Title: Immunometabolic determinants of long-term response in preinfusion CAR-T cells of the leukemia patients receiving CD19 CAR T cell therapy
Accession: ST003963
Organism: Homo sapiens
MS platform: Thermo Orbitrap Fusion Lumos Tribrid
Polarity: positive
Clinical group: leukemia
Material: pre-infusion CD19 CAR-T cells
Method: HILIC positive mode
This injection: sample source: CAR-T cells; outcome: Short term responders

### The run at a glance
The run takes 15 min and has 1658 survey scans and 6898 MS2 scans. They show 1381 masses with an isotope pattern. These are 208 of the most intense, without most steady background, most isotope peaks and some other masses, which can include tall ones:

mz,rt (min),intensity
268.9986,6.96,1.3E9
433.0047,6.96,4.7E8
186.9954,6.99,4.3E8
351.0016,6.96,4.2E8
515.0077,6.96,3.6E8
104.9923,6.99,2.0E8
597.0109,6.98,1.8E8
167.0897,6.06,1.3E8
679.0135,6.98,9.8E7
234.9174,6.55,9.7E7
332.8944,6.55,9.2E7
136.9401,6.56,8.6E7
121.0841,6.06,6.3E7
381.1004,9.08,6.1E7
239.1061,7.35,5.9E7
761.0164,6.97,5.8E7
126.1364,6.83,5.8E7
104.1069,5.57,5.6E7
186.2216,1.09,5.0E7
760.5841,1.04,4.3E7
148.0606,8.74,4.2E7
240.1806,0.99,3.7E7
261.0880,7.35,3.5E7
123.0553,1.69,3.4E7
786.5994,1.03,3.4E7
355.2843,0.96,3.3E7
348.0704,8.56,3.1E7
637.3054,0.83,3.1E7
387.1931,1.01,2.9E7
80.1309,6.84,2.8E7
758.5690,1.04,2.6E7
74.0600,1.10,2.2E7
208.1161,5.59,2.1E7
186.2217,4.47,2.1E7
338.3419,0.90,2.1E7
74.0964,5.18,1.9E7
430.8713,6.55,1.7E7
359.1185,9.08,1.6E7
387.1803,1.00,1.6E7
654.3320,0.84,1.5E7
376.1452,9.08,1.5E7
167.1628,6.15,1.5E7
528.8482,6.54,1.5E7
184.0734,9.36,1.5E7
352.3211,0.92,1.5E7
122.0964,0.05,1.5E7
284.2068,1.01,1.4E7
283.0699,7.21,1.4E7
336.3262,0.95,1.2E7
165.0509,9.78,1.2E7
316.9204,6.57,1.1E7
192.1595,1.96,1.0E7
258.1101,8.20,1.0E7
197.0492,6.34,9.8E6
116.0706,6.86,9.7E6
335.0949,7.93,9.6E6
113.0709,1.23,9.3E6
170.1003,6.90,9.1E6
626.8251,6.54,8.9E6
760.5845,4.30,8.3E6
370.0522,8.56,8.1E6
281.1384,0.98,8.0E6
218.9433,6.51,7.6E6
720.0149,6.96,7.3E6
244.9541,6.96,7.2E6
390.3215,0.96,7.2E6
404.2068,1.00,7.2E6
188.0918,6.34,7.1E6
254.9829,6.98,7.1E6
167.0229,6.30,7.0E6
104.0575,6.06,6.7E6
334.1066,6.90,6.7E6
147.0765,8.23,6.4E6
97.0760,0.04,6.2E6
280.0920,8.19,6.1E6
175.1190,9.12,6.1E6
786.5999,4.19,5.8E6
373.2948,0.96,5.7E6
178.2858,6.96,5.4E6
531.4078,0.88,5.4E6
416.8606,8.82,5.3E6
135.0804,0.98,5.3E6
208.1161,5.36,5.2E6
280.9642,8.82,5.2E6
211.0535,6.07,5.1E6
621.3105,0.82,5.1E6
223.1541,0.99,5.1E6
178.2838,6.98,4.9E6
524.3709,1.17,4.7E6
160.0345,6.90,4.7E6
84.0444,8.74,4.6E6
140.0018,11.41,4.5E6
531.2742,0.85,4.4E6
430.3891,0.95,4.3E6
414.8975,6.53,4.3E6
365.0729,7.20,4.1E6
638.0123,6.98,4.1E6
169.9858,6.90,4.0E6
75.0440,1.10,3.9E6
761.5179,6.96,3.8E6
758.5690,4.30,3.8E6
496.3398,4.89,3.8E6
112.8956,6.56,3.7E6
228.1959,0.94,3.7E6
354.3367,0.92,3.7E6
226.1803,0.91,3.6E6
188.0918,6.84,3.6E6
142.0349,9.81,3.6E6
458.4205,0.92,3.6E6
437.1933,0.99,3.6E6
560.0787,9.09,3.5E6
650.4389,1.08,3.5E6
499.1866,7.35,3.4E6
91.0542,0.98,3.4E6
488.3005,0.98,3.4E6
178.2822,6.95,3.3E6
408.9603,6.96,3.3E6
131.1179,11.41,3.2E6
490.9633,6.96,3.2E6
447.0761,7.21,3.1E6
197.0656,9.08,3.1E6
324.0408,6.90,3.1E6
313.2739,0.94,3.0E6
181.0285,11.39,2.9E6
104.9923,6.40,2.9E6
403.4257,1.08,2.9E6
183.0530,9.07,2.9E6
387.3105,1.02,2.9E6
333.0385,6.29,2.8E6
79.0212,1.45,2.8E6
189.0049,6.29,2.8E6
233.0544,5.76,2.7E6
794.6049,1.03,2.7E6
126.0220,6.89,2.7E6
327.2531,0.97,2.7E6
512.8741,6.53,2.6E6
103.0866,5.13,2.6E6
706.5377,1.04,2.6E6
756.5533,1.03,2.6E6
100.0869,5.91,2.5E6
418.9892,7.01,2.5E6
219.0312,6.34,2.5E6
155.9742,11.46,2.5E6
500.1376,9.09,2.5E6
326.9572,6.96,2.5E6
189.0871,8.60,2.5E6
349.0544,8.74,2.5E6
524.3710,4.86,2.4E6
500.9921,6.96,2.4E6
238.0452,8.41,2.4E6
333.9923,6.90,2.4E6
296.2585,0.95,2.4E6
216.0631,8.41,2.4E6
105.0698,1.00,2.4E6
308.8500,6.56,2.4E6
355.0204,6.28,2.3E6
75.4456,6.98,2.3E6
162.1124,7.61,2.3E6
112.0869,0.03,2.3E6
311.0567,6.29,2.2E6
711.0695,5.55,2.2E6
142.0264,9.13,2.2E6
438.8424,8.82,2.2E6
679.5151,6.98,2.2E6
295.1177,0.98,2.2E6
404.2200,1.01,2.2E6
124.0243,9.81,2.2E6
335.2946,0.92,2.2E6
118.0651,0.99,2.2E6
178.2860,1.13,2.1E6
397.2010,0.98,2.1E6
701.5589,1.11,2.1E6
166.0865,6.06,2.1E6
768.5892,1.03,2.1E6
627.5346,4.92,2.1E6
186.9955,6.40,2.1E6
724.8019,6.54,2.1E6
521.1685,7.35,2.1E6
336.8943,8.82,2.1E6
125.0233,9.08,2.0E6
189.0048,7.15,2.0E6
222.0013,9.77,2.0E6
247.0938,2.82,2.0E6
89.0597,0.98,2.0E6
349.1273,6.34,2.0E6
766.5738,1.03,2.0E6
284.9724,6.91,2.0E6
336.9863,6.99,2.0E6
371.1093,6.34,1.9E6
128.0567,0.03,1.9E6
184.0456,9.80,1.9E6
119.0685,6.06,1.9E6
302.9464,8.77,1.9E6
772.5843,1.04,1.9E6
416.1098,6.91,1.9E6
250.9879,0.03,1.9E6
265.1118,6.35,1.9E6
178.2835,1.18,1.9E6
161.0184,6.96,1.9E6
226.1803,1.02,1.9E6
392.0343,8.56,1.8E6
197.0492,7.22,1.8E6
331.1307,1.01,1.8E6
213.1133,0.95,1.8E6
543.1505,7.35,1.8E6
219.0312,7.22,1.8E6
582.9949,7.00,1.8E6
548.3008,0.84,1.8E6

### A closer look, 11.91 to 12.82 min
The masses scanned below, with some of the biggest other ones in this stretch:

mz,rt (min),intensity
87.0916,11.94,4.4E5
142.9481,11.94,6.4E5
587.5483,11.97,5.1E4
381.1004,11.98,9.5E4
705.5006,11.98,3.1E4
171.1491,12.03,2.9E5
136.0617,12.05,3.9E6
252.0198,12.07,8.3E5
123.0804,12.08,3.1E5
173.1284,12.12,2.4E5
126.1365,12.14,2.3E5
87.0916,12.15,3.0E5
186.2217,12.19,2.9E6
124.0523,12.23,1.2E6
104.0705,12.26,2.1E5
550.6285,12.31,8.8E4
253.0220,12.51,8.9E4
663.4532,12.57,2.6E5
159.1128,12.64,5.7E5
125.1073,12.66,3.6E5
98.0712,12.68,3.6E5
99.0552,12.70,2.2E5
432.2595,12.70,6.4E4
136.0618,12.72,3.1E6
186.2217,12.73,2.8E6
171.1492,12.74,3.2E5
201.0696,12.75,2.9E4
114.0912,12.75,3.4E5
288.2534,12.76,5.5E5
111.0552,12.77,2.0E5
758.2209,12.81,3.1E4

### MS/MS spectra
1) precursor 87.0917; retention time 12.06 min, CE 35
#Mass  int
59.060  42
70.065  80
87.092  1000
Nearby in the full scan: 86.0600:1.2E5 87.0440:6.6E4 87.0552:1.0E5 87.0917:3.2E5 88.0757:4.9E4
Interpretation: [M+H]+ of C4H10N2; a weak lead is Piperazine, C1CNCCN1 or something close to it.
Structure candidates for C4H10N2 [M+H]+, most likely first:
Piperazine, C1CNCCN1: 47%
not listed: 53%
Assigned peaks:
87.092 C4H11N2+ (precursor)
70.065 C4H8N+
59.060 C2H7N2+

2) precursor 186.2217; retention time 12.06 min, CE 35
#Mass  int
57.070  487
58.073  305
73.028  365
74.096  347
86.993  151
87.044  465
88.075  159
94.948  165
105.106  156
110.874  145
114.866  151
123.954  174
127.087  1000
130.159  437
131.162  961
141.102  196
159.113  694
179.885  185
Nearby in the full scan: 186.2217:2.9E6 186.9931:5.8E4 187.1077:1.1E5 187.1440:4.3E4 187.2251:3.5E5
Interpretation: Ion formula C12H28N+; adduct and structure open. Some main peaks are unassigned, so the spectrum may be mixed.

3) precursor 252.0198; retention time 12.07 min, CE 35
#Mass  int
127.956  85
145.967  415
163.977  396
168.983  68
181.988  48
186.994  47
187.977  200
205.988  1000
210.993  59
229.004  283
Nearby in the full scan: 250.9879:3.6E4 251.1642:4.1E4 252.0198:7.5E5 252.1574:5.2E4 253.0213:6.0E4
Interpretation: Reads as inorganic or metal-containing ion.

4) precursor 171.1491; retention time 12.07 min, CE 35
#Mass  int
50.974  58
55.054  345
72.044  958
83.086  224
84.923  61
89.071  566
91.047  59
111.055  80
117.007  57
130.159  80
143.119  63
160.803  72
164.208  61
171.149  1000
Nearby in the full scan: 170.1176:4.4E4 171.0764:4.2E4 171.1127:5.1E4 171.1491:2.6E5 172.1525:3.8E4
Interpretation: Ion C9H19N2O+, likely [M+H]+ of C9H18N2O; structure open.
Structure candidates for C9H18N2O [M+H]+, most likely first:
3-Cyclohexyl-1,1-dimethylurea, CN(C)C(=O)NC1CCCCC1: 14%
not listed: 86%
Assigned peaks:
171.149 C9H19N2O+ (precursor)
143.119 C7H15N2O+
89.071 C3H9N2O+
83.086 C6H11+
72.044 C3H6NO+
55.054 C4H7+

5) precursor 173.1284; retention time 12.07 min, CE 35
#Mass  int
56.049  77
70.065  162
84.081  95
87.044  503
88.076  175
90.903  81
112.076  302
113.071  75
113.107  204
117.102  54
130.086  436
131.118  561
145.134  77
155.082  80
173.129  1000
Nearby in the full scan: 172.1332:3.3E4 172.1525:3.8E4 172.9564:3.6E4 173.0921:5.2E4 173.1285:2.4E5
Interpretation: [M+H]+ of C8H16N2O2; a weak lead is 1-[4-(2-hydroxyethyl)piperazin-1-yl]ethanone, CC(=O)N1CCN(CCO)CC1 or something close to it.
Structure candidates for C8H16N2O2 [M+H]+, most likely first:
1-[4-(2-hydroxyethyl)piperazin-1-yl]ethanone, CC(=O)N1CCN(CCO)CC1: 40%
2-piperazin-1-ylethyl acetate, CC(=O)OCCN1CCNCC1: 11%
not listed: 49%
Assigned peaks:
173.129 C8H17N2O2+ (precursor)
145.134 C7H17N2O+
131.118 C6H15N2O+
130.086 C6H12NO2+
117.102 C5H13N2O+
113.107 C6H13N2+
113.071 C5H9N2O+
112.076 C6H10NO+
88.076 C4H10NO+
87.044 C4H7O2+
84.081 C5H10N+
70.065 C4H8N+
56.049 C3H6N+

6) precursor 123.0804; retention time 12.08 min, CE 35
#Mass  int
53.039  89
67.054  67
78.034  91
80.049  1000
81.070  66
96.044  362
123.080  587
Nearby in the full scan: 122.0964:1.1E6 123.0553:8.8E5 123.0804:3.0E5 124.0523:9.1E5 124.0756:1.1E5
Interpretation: Tentative composition C8H11O+. This scan alone may not settle the call. The spectrum may be mixed.

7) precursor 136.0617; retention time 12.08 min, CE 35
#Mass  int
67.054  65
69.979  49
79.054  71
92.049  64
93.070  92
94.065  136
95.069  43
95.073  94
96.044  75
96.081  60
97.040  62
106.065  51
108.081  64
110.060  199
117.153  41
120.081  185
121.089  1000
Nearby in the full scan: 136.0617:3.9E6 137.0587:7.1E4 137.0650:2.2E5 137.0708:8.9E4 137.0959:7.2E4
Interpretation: Ion formula C5H6N5+; adduct and structure open. This scan alone may not settle the call. Some main peaks are unassigned, so the spectrum may be mixed.

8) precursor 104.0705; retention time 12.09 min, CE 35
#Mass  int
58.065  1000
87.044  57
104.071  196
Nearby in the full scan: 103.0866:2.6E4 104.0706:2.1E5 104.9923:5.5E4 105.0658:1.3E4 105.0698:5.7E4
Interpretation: Ion C4H10NO2+, likely [M+H]+ of C4H9NO2; structure open. Class: Carboxylic acids and derivatives.
Structure candidates for C4H9NO2 [M+H]+, most likely first:
Dimethylglycine, CN(C)CC(=O)O: 27%
N-Ethylglycine, CCNCC(=O)O: 7%
2-aminobutyric acid, CCC(N)C(=O)O: 4%
not listed: 62%
Assigned peaks:
104.071 C4H10NO2+ (precursor)
87.044 C4H7O2+
58.065 C3H8N+

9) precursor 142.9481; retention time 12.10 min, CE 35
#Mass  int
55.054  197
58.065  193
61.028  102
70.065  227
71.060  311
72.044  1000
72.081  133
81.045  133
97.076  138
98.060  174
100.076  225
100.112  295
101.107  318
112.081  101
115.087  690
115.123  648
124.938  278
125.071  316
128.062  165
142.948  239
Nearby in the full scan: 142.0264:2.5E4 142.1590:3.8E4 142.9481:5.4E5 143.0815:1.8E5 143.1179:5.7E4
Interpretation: Neutral losses: H2O to 124.938. No formula scored well. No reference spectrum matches.

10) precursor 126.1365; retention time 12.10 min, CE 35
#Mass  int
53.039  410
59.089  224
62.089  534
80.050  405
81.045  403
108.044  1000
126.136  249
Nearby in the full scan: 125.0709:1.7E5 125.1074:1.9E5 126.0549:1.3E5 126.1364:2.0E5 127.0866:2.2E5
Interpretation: No formula scored well. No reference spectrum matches.

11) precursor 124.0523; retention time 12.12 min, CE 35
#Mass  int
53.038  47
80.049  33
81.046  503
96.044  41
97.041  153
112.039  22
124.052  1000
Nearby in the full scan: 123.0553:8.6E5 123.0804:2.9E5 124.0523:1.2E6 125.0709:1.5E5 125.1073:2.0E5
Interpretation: Neutral losses: HCN to 97.041, HNCO to 81.046. Low-mass fragments fit 96.044 C5H6NO+, 80.049 C5H6N+, 53.038 C4H5+. Candidate ion formulas, none certain: C3H11NO2P+, score 0.11. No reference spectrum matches.

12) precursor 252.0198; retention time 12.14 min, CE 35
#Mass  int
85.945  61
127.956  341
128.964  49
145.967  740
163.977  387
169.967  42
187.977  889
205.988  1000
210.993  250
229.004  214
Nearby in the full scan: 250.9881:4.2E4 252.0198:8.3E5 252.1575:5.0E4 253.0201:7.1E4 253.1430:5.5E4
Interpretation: Reads as inorganic or metal-containing ion.

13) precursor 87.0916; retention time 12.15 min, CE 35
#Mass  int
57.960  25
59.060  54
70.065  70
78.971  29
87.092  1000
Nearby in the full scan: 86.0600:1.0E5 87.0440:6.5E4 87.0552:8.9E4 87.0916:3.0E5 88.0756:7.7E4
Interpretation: Ion C4H11N2+, likely [M+H]+ of C4H10N2; structure open.
Structure candidates for C4H10N2 [M+H]+, most likely first:
2-methylcyclopropane-1,1-diamine, CC1CC1(N)N: 22%
1,3-dimethylaziridin-2-amine, CC1C(N)N1C: 7%
but-1-ene-1,2-diamine, CCC(N)=CN: 5%
not listed: 66%
Assigned peaks:
87.092 C4H11N2+ (precursor)
70.065 C4H8N+
59.060 C2H7N2+

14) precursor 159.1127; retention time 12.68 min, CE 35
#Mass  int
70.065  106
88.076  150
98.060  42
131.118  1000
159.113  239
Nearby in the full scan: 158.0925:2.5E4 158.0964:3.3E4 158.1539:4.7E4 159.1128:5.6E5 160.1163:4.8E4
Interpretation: Ion formula C7H15N2O2+; adduct and structure open. Class: Diazinanes.
Assigned peaks:
159.113 C7H15N2O2+ (precursor)
131.118 C6H15N2O+
98.060 C5H8NO+
88.076 C4H10NO+
70.065 C4H8N+

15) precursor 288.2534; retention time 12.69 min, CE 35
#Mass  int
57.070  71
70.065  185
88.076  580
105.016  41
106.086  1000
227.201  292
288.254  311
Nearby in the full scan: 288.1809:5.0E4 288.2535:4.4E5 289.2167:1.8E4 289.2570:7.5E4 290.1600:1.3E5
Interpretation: C16H33NO3, seen as [M+H]+. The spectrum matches Lauryl diethanolamide, CCCCCCCCCCCC(=O)N(CCO)CCO (MSI level 2). Chain, branch and double-bond positions are not determined.
Assigned peaks:
288.254 C16H34NO3+ (precursor)
227.201 C14H27O2+
106.086 C4H12NO2+
88.076 C4H10NO+
70.065 C4H8N+
57.070 C4H9+

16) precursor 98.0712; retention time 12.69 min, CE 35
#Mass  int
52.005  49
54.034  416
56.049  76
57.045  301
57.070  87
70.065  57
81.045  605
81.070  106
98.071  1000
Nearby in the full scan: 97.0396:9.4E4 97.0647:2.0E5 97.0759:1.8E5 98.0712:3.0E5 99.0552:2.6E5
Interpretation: Ion formula C4H8N3+; adduct and structure open.
Assigned peaks:
98.071 C4H8N3+ (precursor)
81.045 C4H5N2+
57.045 C2H5N2+
56.049 C3H6N+
54.034 C3H4N+

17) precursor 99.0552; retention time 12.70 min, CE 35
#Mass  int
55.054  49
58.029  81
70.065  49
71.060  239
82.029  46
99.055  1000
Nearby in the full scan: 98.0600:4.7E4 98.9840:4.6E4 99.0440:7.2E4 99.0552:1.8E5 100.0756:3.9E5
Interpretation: Ion formula C4H7N2O+; adduct and structure open.
Assigned peaks:
99.055 C4H7N2O+ (precursor)
82.029 C4H4NO+
71.060 C3H7N2+
58.029 C2H4NO+

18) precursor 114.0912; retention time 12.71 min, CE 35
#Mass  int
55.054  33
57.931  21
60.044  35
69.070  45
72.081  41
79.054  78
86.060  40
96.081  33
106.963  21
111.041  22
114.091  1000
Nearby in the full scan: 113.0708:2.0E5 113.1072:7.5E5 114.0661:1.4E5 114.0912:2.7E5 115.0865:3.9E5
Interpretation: Ion formula C6H12NO+; adduct and structure open.
Assigned peaks:
114.091 C6H12NO+ (precursor)
96.081 C6H10N+
86.060 C4H8NO+
79.054 C6H7+
72.081 C4H10N+
69.070 C5H9+
60.044 C2H6NO+
55.054 C4H7+

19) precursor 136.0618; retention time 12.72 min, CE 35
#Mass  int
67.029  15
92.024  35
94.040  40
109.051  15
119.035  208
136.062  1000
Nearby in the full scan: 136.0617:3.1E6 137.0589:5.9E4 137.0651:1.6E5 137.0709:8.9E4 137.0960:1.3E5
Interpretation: [M+H]+, C5H5N5, Nc1ncnc2[nH]cnc12, Adenine [level 2] Regioisomers cannot be ruled out by MS2. Class: Organoheterocyclic compounds / Imidazopyrimidines.
Assigned peaks:
136.062 C5H6N5+ (precursor)
119.035 C5H3N4+
109.051 C4H5N4+
94.040 C4H4N3+
92.024 C4H2N3+
67.029 C3H3N2+

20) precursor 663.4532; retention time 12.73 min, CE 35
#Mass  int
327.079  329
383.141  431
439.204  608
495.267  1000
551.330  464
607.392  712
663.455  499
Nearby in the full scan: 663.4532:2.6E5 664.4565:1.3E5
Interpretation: [M+H]+ of C42H63O4P. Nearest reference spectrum Tris(2,4-di-tert-butylphenyl)phosphate, CC(C)(C)c1ccc(OP(=O)(Oc2ccc(C(C)(C)C)cc2C(C)(C)C)Oc2ccc(C(C)(C)C)cc2C(C)(C)C)c(C(C)(C)C)c1; the fit is partial, so an isomer is as likely.
Assigned peaks:
663.455 C42H64O4P+ (precursor)
607.392 C38H56O4P+
551.330 C34H48O4P+
495.267 C30H40O4P+
439.204 C26H32O4P+
383.141 C22H24O4P+

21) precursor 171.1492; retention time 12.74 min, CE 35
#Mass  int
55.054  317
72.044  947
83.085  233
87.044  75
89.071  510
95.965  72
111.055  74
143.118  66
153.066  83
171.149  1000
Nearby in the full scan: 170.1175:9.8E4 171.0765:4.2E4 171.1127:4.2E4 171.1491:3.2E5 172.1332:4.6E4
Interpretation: Ion C9H19N2O+, likely [M+H]+ of C9H18N2O; structure open.
Structure candidates for C9H18N2O [M+H]+, most likely first:
3-Cyclohexyl-1,1-dimethylurea, CN(C)C(=O)NC1CCCCC1: 15%
not listed: 85%
Assigned peaks:
171.149 C9H19N2O+ (precursor)
143.118 C7H15N2O+
89.071 C3H9N2O+
83.085 C6H11+
72.044 C3H6NO+
55.054 C4H7+

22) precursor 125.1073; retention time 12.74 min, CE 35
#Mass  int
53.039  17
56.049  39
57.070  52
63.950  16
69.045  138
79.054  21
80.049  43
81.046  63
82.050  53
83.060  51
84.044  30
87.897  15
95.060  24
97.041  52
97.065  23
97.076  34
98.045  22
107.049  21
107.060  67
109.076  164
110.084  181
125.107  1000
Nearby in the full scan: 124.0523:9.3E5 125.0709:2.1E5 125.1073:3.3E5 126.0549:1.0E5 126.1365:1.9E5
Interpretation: Ion formula C7H13N2+; adduct and structure open.
Assigned peaks:
125.107 C7H13N2+ (precursor)
109.076 C6H9N2+
97.076 C5H9N2+
95.060 C5H7N2+
83.060 C4H7N2+
80.049 C5H6N+
79.054 C6H7+
69.045 C3H5N2+
57.070 C4H9+
56.049 C3H6N+
53.039 C4H5+

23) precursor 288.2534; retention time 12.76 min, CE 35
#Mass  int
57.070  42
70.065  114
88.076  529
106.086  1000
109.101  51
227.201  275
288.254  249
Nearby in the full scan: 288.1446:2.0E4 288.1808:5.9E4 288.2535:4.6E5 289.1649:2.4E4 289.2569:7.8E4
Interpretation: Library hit: Lauryl diethanolamide; C16H33NO3; [M+H]+; CCCCCCCCCCCC(=O)N(CCO)CCO. Chain isomers are possible. Class: Lipids and lipid-like molecules / Fatty Acyls.
Assigned peaks:
288.254 C16H34NO3+ (precursor)
227.201 C14H27O2+
109.101 C8H13+
106.086 C4H12NO2+
88.076 C4H10NO+
70.065 C4H8N+
57.070 C4H9+

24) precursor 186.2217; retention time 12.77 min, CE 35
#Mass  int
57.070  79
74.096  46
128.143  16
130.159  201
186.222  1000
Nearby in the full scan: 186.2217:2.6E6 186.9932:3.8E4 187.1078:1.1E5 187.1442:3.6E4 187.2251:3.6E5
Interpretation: [M+H]+, C12H27N, CCCCN(CCCC)CCCC, Tributylamine [level 2].
Assigned peaks:
186.222 C12H28N+ (precursor)
130.159 C8H20N+ (*N(CCCC)CCCC)
128.143 C8H18N+ (*N(CCCC)CCCC)
74.096 C4H12N+
57.070 C4H9+ (*CCCC)

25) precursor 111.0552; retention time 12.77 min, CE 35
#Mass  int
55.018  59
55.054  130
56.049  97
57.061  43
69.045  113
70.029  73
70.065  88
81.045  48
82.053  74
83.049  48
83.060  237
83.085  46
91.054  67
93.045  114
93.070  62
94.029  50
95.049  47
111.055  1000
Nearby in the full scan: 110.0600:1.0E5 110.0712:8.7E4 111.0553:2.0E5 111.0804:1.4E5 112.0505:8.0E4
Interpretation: Ion formula C5H7N2O+; adduct and structure open.
Assigned peaks:
111.055 C5H7N2O+ (precursor)
94.029 C5H4NO+
93.045 C5H5N2+
83.060 C4H7N2+
81.045 C4H5N2+
70.029 C3H4NO+
69.045 C3H5N2+
56.049 C3H6N+
55.054 C4H7+
55.018 C3H3O+

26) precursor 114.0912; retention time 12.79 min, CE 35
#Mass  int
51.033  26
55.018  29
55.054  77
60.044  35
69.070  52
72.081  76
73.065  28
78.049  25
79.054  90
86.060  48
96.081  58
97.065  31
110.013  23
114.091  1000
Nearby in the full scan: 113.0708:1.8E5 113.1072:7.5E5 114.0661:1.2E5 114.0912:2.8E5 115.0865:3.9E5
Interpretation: Ion formula C6H12NO+; adduct and structure open. Class: Lactams.
Assigned peaks:
114.091 C6H12NO+ (precursor)
97.065 C6H9O+
96.081 C6H10N+
86.060 C4H8NO+
79.054 C6H7+
73.065 C4H9O+
72.081 C4H10N+
69.070 C5H9+
60.044 C2H6NO+
55.054 C4H7+
55.018 C3H3O+

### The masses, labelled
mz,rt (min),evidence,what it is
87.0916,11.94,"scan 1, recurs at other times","tentatively Piperazine or an isomer, C4H10N2 [M+H]+ (perhaps background, or a peak's tail)"
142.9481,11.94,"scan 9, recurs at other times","no label (perhaps background, or a peak's tail)"
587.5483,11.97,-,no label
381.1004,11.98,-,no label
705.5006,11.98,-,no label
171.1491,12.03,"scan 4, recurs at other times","probably C9H18N2O [M+H]+ (perhaps background, or a peak's tail)"
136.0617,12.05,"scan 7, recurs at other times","probably C5H6N5+ (the spectrum may be mixed) (perhaps background, or a peak's tail)"
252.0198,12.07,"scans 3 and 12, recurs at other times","probably an inorganic or metal-containing ion (perhaps background, or a peak's tail)"
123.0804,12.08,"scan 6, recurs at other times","tentatively C8H11O+ (the spectrum may be mixed) (perhaps background, or a peak's tail)"
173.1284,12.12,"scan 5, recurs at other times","tentatively 1-[4-(2-hydroxyethyl)piperazin-1-yl]ethanone or an isomer, C8H16N2O2 [M+H]+ (perhaps background, or a peak's tail)"
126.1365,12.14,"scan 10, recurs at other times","no label (perhaps background, or a peak's tail)"
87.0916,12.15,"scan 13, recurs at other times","probably C4H10N2 [M+H]+ (perhaps background, or a peak's tail)"
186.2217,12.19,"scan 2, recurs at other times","probably C12H28N+ (the spectrum may be mixed) (perhaps background, or a peak's tail)"
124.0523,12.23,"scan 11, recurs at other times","no label (perhaps background, or a peak's tail)"
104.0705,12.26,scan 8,probably C4H9NO2 [M+H]+
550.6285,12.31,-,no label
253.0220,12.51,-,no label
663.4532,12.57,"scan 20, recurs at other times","tentatively Tris(2,4-di-tert-butylphenyl)phosphate or an isomer, C42H63O4P [M+H]+, usually a lab contaminant (perhaps background, or a peak's tail)"
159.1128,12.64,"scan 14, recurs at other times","C7H15N2O2+ (perhaps background, or a peak's tail)"
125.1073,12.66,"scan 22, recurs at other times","C7H13N2+ (perhaps background, or a peak's tail)"
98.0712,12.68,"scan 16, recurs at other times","C4H8N3+ (perhaps background, or a peak's tail)"
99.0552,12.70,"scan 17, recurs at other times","C4H7N2O+ (perhaps background, or a peak's tail)"
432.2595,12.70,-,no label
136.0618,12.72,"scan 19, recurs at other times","putatively Adenine, C5H5N5 [M+H]+ (perhaps background, or a peak's tail)"
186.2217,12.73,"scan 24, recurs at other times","putatively Tributylamine, C12H27N [M+H]+, usually a lab contaminant (perhaps background, or a peak's tail)"
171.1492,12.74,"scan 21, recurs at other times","probably C9H18N2O [M+H]+ (perhaps background, or a peak's tail)"
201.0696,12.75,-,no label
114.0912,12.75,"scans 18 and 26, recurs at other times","C6H12NO+ (perhaps background, or a peak's tail)"
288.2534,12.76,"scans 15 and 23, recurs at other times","putatively Lauryl diethanolamide or an isomer, C16H33NO3 [M+H]+, usually a lab contaminant (perhaps background, or a peak's tail)"
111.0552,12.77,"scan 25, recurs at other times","C5H7N2O+ (perhaps background, or a peak's tail)"
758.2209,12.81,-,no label